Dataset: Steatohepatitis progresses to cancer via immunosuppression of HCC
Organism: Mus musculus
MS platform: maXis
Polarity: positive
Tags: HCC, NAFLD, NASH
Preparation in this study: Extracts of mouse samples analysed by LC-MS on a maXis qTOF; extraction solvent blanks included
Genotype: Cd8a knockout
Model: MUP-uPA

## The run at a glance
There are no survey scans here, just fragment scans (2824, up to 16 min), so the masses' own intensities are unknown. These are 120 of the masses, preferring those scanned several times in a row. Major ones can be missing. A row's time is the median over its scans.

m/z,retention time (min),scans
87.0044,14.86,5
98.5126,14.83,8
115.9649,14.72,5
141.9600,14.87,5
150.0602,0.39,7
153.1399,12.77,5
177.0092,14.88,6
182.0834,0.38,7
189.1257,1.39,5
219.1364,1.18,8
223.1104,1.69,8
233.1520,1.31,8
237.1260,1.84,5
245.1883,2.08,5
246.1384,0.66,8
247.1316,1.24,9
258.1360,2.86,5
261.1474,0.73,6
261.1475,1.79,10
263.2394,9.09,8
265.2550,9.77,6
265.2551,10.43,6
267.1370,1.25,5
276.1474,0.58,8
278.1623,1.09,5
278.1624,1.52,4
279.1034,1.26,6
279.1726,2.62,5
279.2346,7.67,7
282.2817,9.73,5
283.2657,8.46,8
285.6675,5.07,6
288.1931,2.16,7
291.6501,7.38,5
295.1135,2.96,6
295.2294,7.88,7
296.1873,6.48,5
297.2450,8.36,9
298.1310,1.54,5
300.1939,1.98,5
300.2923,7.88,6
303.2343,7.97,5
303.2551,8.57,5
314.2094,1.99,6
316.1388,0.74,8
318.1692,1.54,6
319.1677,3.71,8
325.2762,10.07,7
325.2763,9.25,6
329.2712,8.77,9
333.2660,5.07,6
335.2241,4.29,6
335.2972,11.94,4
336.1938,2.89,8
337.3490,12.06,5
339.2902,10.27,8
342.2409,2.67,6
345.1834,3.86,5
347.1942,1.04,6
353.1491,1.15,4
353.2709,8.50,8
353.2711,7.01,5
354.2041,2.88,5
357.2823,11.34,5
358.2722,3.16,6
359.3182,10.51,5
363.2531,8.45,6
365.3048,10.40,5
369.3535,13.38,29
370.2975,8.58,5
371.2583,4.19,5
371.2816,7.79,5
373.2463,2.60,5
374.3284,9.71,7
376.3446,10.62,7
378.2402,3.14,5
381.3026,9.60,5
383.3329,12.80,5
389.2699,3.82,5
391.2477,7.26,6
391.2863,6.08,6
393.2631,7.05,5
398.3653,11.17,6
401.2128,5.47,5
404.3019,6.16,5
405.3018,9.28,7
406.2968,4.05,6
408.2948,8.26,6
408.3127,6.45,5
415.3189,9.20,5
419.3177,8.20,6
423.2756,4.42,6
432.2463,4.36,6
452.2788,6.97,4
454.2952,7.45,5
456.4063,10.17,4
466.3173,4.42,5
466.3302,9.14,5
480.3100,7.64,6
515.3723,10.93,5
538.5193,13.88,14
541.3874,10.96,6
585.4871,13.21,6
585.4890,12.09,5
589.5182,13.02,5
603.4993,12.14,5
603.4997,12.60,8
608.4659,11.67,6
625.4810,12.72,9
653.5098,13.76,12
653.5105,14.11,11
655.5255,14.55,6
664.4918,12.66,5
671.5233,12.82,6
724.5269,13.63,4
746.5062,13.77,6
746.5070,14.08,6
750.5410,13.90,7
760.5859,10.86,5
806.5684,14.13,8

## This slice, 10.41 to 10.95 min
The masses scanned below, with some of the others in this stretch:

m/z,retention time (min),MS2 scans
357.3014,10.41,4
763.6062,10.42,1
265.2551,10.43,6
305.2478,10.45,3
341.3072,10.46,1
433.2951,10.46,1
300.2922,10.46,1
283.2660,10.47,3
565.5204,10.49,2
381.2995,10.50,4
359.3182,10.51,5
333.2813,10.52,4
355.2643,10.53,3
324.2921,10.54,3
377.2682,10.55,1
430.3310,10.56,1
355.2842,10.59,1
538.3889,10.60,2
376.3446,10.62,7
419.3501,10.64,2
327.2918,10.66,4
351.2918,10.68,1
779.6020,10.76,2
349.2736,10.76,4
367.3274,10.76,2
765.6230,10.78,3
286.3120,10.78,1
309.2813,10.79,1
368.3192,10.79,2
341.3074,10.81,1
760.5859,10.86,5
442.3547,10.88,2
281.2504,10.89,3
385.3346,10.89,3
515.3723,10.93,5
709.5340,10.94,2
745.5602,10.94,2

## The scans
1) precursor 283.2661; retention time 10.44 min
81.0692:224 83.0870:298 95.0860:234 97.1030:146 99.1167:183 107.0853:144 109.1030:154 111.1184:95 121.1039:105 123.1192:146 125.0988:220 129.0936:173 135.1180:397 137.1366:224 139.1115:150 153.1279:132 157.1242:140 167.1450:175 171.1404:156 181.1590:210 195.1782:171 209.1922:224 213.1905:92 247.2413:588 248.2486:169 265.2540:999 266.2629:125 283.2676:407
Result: Composition C18H35O2+; not identified further. (p = 1.00).
Fragment ions: 283.2676 C18H35O2+ precursor; 265.2540 C18H33O+ (H2O lost); 209.1922 C14H25O+ (C4H10O lost); 181.1590 C12H21O+; 171.1404 C10H19O2+; 167.1450 C11H19O+; 157.1242 C9H17O2+; 153.1279 C10H17O+; 139.1115 C9H15O+; 135.1180 C10H15+; 123.1192 C9H15+; 111.1184 C8H15+; 109.1030 C8H13+; 107.0853 C8H11+; 99.1167 C7H15+; 97.1030 C7H13+; 95.0860 C7H11+; 83.0870 C6H11+; 81.0692 C6H9+

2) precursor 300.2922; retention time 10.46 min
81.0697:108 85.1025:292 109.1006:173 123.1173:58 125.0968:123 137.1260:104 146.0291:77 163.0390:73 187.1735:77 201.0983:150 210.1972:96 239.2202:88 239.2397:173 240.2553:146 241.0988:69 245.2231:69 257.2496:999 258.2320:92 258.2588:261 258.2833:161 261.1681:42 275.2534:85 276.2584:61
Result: Ion formula probably C18H38NO2+. (p = 0.88).
Ranked candidates for C18H37NO2 [M+H]+: hexyl 12-aminododecanoate, CCCCCCOC(=O)CCCCCCCCCCCN: 5%; not listed: 95%
Fragment ions: 258.2833 C16H36NO+ (C2H2O lost); 257.2496 C16H33O2+ (C2H5N lost); 239.2397 C16H31O+ (C2H7NO lost); 125.0968 C8H13O+; 123.1173 C9H15+; 109.1006 C8H13+; 85.1025 C6H13+; 81.0697 C6H9+

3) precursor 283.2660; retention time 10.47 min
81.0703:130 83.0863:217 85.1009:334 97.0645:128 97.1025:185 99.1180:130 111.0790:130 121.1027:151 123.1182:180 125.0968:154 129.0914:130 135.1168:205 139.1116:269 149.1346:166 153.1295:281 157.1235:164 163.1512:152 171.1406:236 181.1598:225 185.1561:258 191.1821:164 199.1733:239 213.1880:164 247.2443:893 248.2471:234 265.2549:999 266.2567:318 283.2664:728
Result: Composition C18H35O2+; not identified further. (p = 1.00).
Fragment ions: 283.2664 C18H35O2+ precursor; 265.2549 C18H33O+ (H2O lost); 247.2443 C18H31+ (2 H2O lost); 213.1880 C13H25O2+ (C5H10 lost); 185.1561 C11H21O2+ (C7H14 lost); 181.1598 C12H21O+; 171.1406 C10H19O2+; 157.1235 C9H17O2+; 153.1295 C10H17O+; 149.1346 C11H17+; 139.1116 C9H15O+; 135.1168 C10H15+; 129.0914 C7H13O2+; 125.0968 C8H13O+; 123.1182 C9H15+; 121.1027 C9H13+; 99.1180 C7H15+; 97.1025 C7H13+; 97.0645 C6H9O+; 85.1009 C6H13+; 83.0863 C6H11+; 81.0703 C6H9+

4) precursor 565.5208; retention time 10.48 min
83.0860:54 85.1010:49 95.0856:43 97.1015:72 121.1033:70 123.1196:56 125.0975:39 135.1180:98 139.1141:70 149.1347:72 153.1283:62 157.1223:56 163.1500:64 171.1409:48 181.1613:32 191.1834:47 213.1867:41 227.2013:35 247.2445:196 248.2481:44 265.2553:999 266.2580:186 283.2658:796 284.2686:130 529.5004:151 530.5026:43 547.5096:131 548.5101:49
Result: Composition C36H69O4+; not identified further. (p = 1.00). Likely class: Fatty Acyls.
Fragment ions: 547.5096 C36H67O3+ (H2O lost); 529.5004 C36H65O2+ (2 H2O lost); 283.2658 C18H35O2+; 265.2553 C18H33O+; 247.2445 C18H31+; 213.1867 C13H25O2+; 163.1500 C12H19+; 157.1223 C9H17O2+; 153.1283 C10H17O+; 149.1347 C11H17+; 139.1141 C9H15O+; 135.1180 C10H15+; 121.1033 C9H13+; 97.1015 C7H13+; 95.0856 C7H11+; 85.1010 C6H13+; 83.0860 C6H11+

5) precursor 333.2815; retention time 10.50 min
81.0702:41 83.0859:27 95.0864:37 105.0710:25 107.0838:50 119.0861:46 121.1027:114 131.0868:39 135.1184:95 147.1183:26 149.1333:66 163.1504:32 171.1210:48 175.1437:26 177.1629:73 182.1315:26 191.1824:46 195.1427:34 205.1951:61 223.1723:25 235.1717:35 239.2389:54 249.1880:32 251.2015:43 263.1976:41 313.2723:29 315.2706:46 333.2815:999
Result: Composition C22H37O2+; not identified further. (p = 1.00).
Fragment ions: 333.2815 C22H37O2+ precursor; 315.2706 C22H35O+ (H2O lost); 251.2015 C16H27O2+ (C6H10 lost); 249.1880 C16H25O2+ (C6H12 lost); 239.2389 C16H31O+ (C6H6O lost); 235.1717 C15H23O2+ (C7H14 lost); 223.1723 C14H23O2+; 205.1951 C15H25+; 191.1824 C14H23+; 163.1504 C12H19+; 149.1333 C11H17+; 147.1183 C11H15+; 135.1184 C10H15+; 131.0868 C10H11+; 121.1027 C9H13+; 119.0861 C9H11+; 105.0710 C8H9+; 95.0864 C7H11+; 83.0859 C6H11+; 81.0702 C6H9+

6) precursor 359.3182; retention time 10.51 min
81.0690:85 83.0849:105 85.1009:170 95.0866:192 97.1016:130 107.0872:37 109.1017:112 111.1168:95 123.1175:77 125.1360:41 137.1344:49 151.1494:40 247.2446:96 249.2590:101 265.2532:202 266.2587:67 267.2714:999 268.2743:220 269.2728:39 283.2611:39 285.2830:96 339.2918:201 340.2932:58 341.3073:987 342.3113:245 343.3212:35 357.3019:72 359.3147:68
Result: Composition C21H43O4+; not identified further. (p = 1.00). Likely class: Glycerolipids.
Fragment ions: 359.3147 C21H43O4+ precursor; 341.3073 C21H41O3+ (H2O lost); 285.2830 C18H37O2+ (C3H6O2 lost); 267.2714 C18H35O+ (C3H8O3 lost); 265.2532 C18H33O+; 249.2590 C18H33+; 247.2446 C18H31+; 137.1344 C10H17+; 123.1175 C9H15+; 111.1168 C8H15+; 109.1017 C8H13+; 97.1016 C7H13+; 95.0866 C7H11+; 85.1009 C6H13+; 83.0849 C6H11+; 81.0690 C6H9+

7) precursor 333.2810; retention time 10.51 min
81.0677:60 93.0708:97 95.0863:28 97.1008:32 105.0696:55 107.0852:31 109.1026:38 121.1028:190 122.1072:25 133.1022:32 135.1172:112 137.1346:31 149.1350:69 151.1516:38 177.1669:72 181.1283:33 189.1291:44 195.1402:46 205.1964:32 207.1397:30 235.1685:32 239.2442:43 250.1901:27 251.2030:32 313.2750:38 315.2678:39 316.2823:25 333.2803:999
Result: Composition C22H37O2+; not identified further. (p = 1.00). Likely class: Fatty Acyls.
Fragment ions: 333.2803 C22H37O2+ precursor; 315.2678 C22H35O+ (H2O lost); 251.2030 C16H27O2+ (C6H10 lost); 207.1397 C13H19O2+; 205.1964 C15H25+; 195.1402 C12H19O2+; 189.1291 C13H17O+; 149.1350 C11H17+; 137.1346 C10H17+; 135.1172 C10H15+; 133.1022 C10H13+; 121.1028 C9H13+; 109.1026 C8H13+; 107.0852 C8H11+; 105.0696 C8H9+; 97.1008 C7H13+; 95.0863 C7H11+; 93.0708 C7H9+

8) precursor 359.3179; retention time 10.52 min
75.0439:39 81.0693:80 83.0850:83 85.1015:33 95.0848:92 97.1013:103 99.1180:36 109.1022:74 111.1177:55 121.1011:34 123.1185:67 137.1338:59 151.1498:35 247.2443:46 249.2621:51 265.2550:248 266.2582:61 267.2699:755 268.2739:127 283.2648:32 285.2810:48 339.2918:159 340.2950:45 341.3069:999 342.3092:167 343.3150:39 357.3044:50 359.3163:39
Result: Composition C21H43O4+; not identified further. (p = 1.00).
Fragment ions: 359.3163 C21H43O4+ precursor; 341.3069 C21H41O3+ (H2O lost); 285.2810 C18H37O2+ (C3H6O2 lost); 267.2699 C18H35O+ (C3H8O3 lost); 265.2550 C18H33O+; 247.2443 C18H31+; 137.1338 C10H17+; 123.1185 C9H15+; 111.1177 C8H15+; 109.1022 C8H13+; 97.1013 C7H13+; 95.0848 C7H11+; 83.0850 C6H11+; 81.0693 C6H9+

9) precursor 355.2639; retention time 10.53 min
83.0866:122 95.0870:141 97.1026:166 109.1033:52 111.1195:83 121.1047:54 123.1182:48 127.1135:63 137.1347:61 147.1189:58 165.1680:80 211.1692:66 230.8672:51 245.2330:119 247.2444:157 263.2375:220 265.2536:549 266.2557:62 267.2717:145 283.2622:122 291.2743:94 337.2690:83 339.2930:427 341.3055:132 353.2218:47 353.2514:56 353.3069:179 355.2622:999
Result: Composition C22H36NaO2+; not identified further. This ion alone may not settle the call. (p = 0.98).
Fragment ions: 355.2622 C22H36NaO2+ precursor; 267.2717 C18H35O+ (C4HNaO lost); 247.2444 C18H31+; 147.1189 C11H15+; 137.1347 C10H17+; 127.1135 C8H15O+; 123.1182 C9H15+; 109.1033 C8H13+; 97.1026 C7H13+; 95.0870 C7H11+; 83.0866 C6H11+

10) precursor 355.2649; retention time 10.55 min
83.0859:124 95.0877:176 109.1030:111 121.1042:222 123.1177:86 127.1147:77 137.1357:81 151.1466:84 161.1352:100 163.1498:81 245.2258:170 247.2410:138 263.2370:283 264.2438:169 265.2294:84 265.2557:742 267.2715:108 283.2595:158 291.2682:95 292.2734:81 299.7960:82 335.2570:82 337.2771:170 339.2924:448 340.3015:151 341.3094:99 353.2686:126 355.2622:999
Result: Composition C22H36NaO2+; not identified further. This ion alone may not settle the call. (p = 0.96).
Fragment ions: 355.2622 C22H36NaO2+ precursor; 267.2715 C18H35O+ (C4HNaO lost); 265.2557 C18H33O+ (C4H3NaO lost); 163.1498 C12H19+; 123.1177 C9H15+; 109.1030 C8H13+; 95.0877 C7H11+; 83.0859 C6H11+

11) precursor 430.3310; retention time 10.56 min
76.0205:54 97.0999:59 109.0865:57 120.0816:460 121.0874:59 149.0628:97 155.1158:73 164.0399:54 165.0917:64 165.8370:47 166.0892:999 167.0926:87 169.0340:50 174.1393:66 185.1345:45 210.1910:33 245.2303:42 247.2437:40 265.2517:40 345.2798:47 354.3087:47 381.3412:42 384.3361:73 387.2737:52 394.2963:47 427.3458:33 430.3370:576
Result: Composition C27H44NO3+; not identified further. This scan alone may not settle the call.

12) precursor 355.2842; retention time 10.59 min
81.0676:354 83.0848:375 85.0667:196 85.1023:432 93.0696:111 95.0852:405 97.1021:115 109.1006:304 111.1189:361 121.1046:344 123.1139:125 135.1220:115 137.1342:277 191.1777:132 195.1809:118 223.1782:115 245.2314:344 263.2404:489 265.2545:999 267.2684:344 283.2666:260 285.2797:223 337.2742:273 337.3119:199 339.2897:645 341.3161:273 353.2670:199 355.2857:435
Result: Probably MG 18:2, C21H38O4, as [M+H]+. (p = 0.75).
Fragment ions: 355.2857 C21H39O4+ precursor; 337.2742 C21H37O3+ (H2O lost); 285.2797 C18H37O2+ (C3H2O2 lost); 283.2666 C18H35O2+ (C3H4O2 lost); 267.2684 C18H35O+ (C3H4O3 lost); 265.2545 C18H33O+ (C3H6O3 lost); 263.2404 C18H31O+ (C3H8O3 lost); 137.1342 C10H17+; 111.1189 C8H15+; 109.1006 C8H13+; 97.1021 C7H13+; 95.0852 C7H11+; 93.0696 C7H9+; 85.1023 C6H13+; 85.0667 C5H9O+; 83.0848 C6H11+

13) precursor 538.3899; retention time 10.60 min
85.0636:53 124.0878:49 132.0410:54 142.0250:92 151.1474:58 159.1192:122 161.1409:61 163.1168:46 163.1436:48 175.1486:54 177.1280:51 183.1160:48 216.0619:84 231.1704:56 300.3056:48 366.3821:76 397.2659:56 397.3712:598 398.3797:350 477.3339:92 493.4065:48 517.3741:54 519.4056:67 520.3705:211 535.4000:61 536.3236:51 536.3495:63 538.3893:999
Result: LPE 22:0, C27H56NO7P, [M+H]+; lysophosphatidylethanolamine by its class-specific fragments.
Fragment ions: 538.3893 C27H57NO7P+ precursor; 477.3339 C25H50O6P+ (C2H7NO lost); 397.3712 C25H49O3+; 183.1160 C7H20O3P+; 177.1280 C12H17O+; 175.1486 C13H19+; 159.1192 C12H15+

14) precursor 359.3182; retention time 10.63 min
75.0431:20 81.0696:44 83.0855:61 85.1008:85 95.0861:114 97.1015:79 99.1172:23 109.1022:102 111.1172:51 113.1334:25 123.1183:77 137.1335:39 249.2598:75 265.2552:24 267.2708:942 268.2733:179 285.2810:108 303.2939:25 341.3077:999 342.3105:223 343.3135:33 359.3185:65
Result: Composition C21H43O4+; not identified further. (p = 1.00). Likely class: Glycerolipids.
Fragment ions: 359.3185 C21H43O4+ precursor; 341.3077 C21H41O3+ (H2O lost); 285.2810 C18H37O2+ (C3H6O2 lost); 267.2708 C18H35O+ (C3H8O3 lost); 249.2598 C18H33+; 123.1183 C9H15+; 111.1172 C8H15+; 109.1022 C8H13+; 97.1015 C7H13+; 95.0861 C7H11+; 85.1008 C6H13+; 83.0855 C6H11+; 81.0696 C6H9+

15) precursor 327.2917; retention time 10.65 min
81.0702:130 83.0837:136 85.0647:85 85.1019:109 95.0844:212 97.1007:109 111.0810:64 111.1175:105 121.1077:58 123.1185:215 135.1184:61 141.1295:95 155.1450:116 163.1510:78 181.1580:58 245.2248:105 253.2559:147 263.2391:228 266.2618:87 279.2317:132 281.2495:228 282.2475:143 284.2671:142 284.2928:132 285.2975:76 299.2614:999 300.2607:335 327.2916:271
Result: Likely formula C20H38O3 ([M+H]+, ion C20H39O3+). (p = 0.92).
Ranked candidates for C20H38O3 [M+H]+: ethyl 10-oxooctadecanoate, CCCCCCCCC(=O)CCCCCCCCC(=O)OCC: 24%; not listed: 76%
Fragment ions: 327.2916 C20H39O3+ precursor; 299.2614 C18H35O3+ (C2H4 lost); 281.2495 C18H33O2+ (C2H6O lost); 279.2317 C18H31O2+; 263.2391 C18H31O+; 253.2559 C17H33O+ (C3H6O2 lost); 155.1450 C10H19O+; 141.1295 C9H17O+; 135.1184 C10H15+; 123.1185 C9H15+; 111.1175 C8H15+; 111.0810 C7H11O+; 97.1007 C7H13+; 85.1019 C6H13+; 85.0647 C5H9O+; 81.0702 C6H9+

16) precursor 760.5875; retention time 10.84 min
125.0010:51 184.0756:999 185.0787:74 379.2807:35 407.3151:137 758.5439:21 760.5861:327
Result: phosphatidylcholine; PC 34:1; C42H82NO8P; [M+H]+.
Fragment ions: 760.5861 C42H83NO8P+ precursor; 407.3151 C25H43O4+; 125.0010 C2H6O4P+

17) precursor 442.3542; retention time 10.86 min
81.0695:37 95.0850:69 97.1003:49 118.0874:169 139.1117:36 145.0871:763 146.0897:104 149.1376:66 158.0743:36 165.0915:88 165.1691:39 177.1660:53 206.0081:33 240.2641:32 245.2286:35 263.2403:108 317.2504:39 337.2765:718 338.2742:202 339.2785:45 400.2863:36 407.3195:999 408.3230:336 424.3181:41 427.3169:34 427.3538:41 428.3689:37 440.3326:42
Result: Composition C25H48NO5+; not identified further. (p = 0.99).
Fragment ions: 407.3195 C25H43O4+ (H2O + NH3 lost); 338.2742 C20H36NO3+; 337.2765 C21H37O3+; 263.2403 C18H31O+; 177.1660 C13H21+; 165.0915 C10H13O2+; 145.0871 C7H13O3+; 95.0850 C7H11+

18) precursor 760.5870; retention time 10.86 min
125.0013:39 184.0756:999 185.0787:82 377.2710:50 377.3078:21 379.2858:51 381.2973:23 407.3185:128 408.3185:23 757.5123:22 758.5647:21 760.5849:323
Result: [M+H]+ of PC 34:1, C42H82NO8P (rule-based lipid annotation).
Fragment ions: 760.5849 C42H83NO8P+ precursor; 407.3185 C25H43O4+; 379.2858 C23H39O4+; 377.2710 C23H37O4+

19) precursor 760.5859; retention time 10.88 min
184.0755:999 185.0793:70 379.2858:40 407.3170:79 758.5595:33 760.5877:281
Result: Fragments are those of a phosphatidylcholine. Mass fits PC 34:1, C42H82NO8P, as [M+H]+.
Fragment ions: 760.5877 C42H83NO8P+ precursor; 407.3170 C25H43O4+; 379.2858 C23H39O4+

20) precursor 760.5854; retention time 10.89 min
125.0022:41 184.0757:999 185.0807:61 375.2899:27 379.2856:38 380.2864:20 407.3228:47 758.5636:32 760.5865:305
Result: [M+H]+ of PC 34:1, C42H82NO8P (rule-based lipid annotation). Sum composition; the individual chains are not resolved.
Fragment ions: 760.5865 C42H83NO8P+ precursor; 125.0022 C2H6O4P+

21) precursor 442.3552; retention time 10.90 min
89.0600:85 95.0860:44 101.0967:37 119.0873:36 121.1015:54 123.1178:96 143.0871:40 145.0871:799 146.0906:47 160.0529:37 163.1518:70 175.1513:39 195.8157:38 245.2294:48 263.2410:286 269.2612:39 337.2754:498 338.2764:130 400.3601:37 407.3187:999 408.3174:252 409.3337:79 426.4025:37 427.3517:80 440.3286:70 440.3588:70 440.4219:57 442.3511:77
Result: Composition C25H48NO5+; not identified further. (p = 0.99).
Fragment ions: 442.3511 C25H48NO5+ precursor; 408.3174 C24H42NO4+; 407.3187 C25H43O4+ (H2O + NH3 lost); 337.2754 C21H37O3+; 263.2410 C18H31O+; 145.0871 C7H13O3+; 143.0871 C11H11+; 123.1178 C9H15+; 121.1015 C9H13+; 95.0860 C7H11+

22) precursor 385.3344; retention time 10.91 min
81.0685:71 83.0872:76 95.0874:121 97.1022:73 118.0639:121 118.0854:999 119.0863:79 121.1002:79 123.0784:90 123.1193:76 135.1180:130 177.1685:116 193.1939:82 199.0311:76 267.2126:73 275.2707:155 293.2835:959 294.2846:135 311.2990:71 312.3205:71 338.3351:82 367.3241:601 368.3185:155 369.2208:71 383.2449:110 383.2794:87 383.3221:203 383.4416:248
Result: Likely formula C23H44O4 ([M+H]+, ion C23H45O4+).

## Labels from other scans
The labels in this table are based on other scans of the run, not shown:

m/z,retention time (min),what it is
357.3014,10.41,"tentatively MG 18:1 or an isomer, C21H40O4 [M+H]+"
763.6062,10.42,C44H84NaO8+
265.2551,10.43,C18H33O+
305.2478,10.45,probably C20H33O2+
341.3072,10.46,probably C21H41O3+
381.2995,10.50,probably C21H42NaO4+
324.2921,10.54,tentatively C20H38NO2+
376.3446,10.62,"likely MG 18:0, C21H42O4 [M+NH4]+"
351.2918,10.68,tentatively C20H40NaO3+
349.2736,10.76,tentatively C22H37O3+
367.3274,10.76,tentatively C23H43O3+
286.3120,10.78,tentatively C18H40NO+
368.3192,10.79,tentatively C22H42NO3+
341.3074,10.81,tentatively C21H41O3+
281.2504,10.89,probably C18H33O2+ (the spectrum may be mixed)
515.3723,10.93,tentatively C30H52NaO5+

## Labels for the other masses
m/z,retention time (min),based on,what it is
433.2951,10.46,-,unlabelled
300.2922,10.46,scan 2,tentatively C18H38NO2+
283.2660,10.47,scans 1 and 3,C18H35O2+
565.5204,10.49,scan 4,C36H69O4+
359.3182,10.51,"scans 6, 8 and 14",C21H43O4+
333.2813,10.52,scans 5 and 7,C22H37O2+
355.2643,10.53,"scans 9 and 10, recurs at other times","probably C22H36NaO2+ (perhaps background, or a peak's tail)"
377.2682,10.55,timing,probably [M+Na]+ of the molecule that gives 355.2842 (likely MG 18:2)
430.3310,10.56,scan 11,probably C27H44NO3+
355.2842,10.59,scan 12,"likely MG 18:2, C21H38O4 [M+H]+"
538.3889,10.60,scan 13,"LPE 22:0, C27H56NO7P [M+H]+"
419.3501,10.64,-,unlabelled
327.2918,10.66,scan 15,probably C20H38O3 [M+H]+
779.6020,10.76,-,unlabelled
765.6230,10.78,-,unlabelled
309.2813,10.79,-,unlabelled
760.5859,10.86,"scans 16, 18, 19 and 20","PC 34:1, C42H82NO8P [M+H]+"
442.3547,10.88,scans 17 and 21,C25H48NO5+
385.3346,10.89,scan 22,probably C23H44O4 [M+H]+
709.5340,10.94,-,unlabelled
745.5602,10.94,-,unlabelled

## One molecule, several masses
- At 10.59 min, 2 masses probably come from one molecule, likely MG 18:2 (C21H38O4): 355.2842 [M+H]+ and 377.2682 [M+Na]+.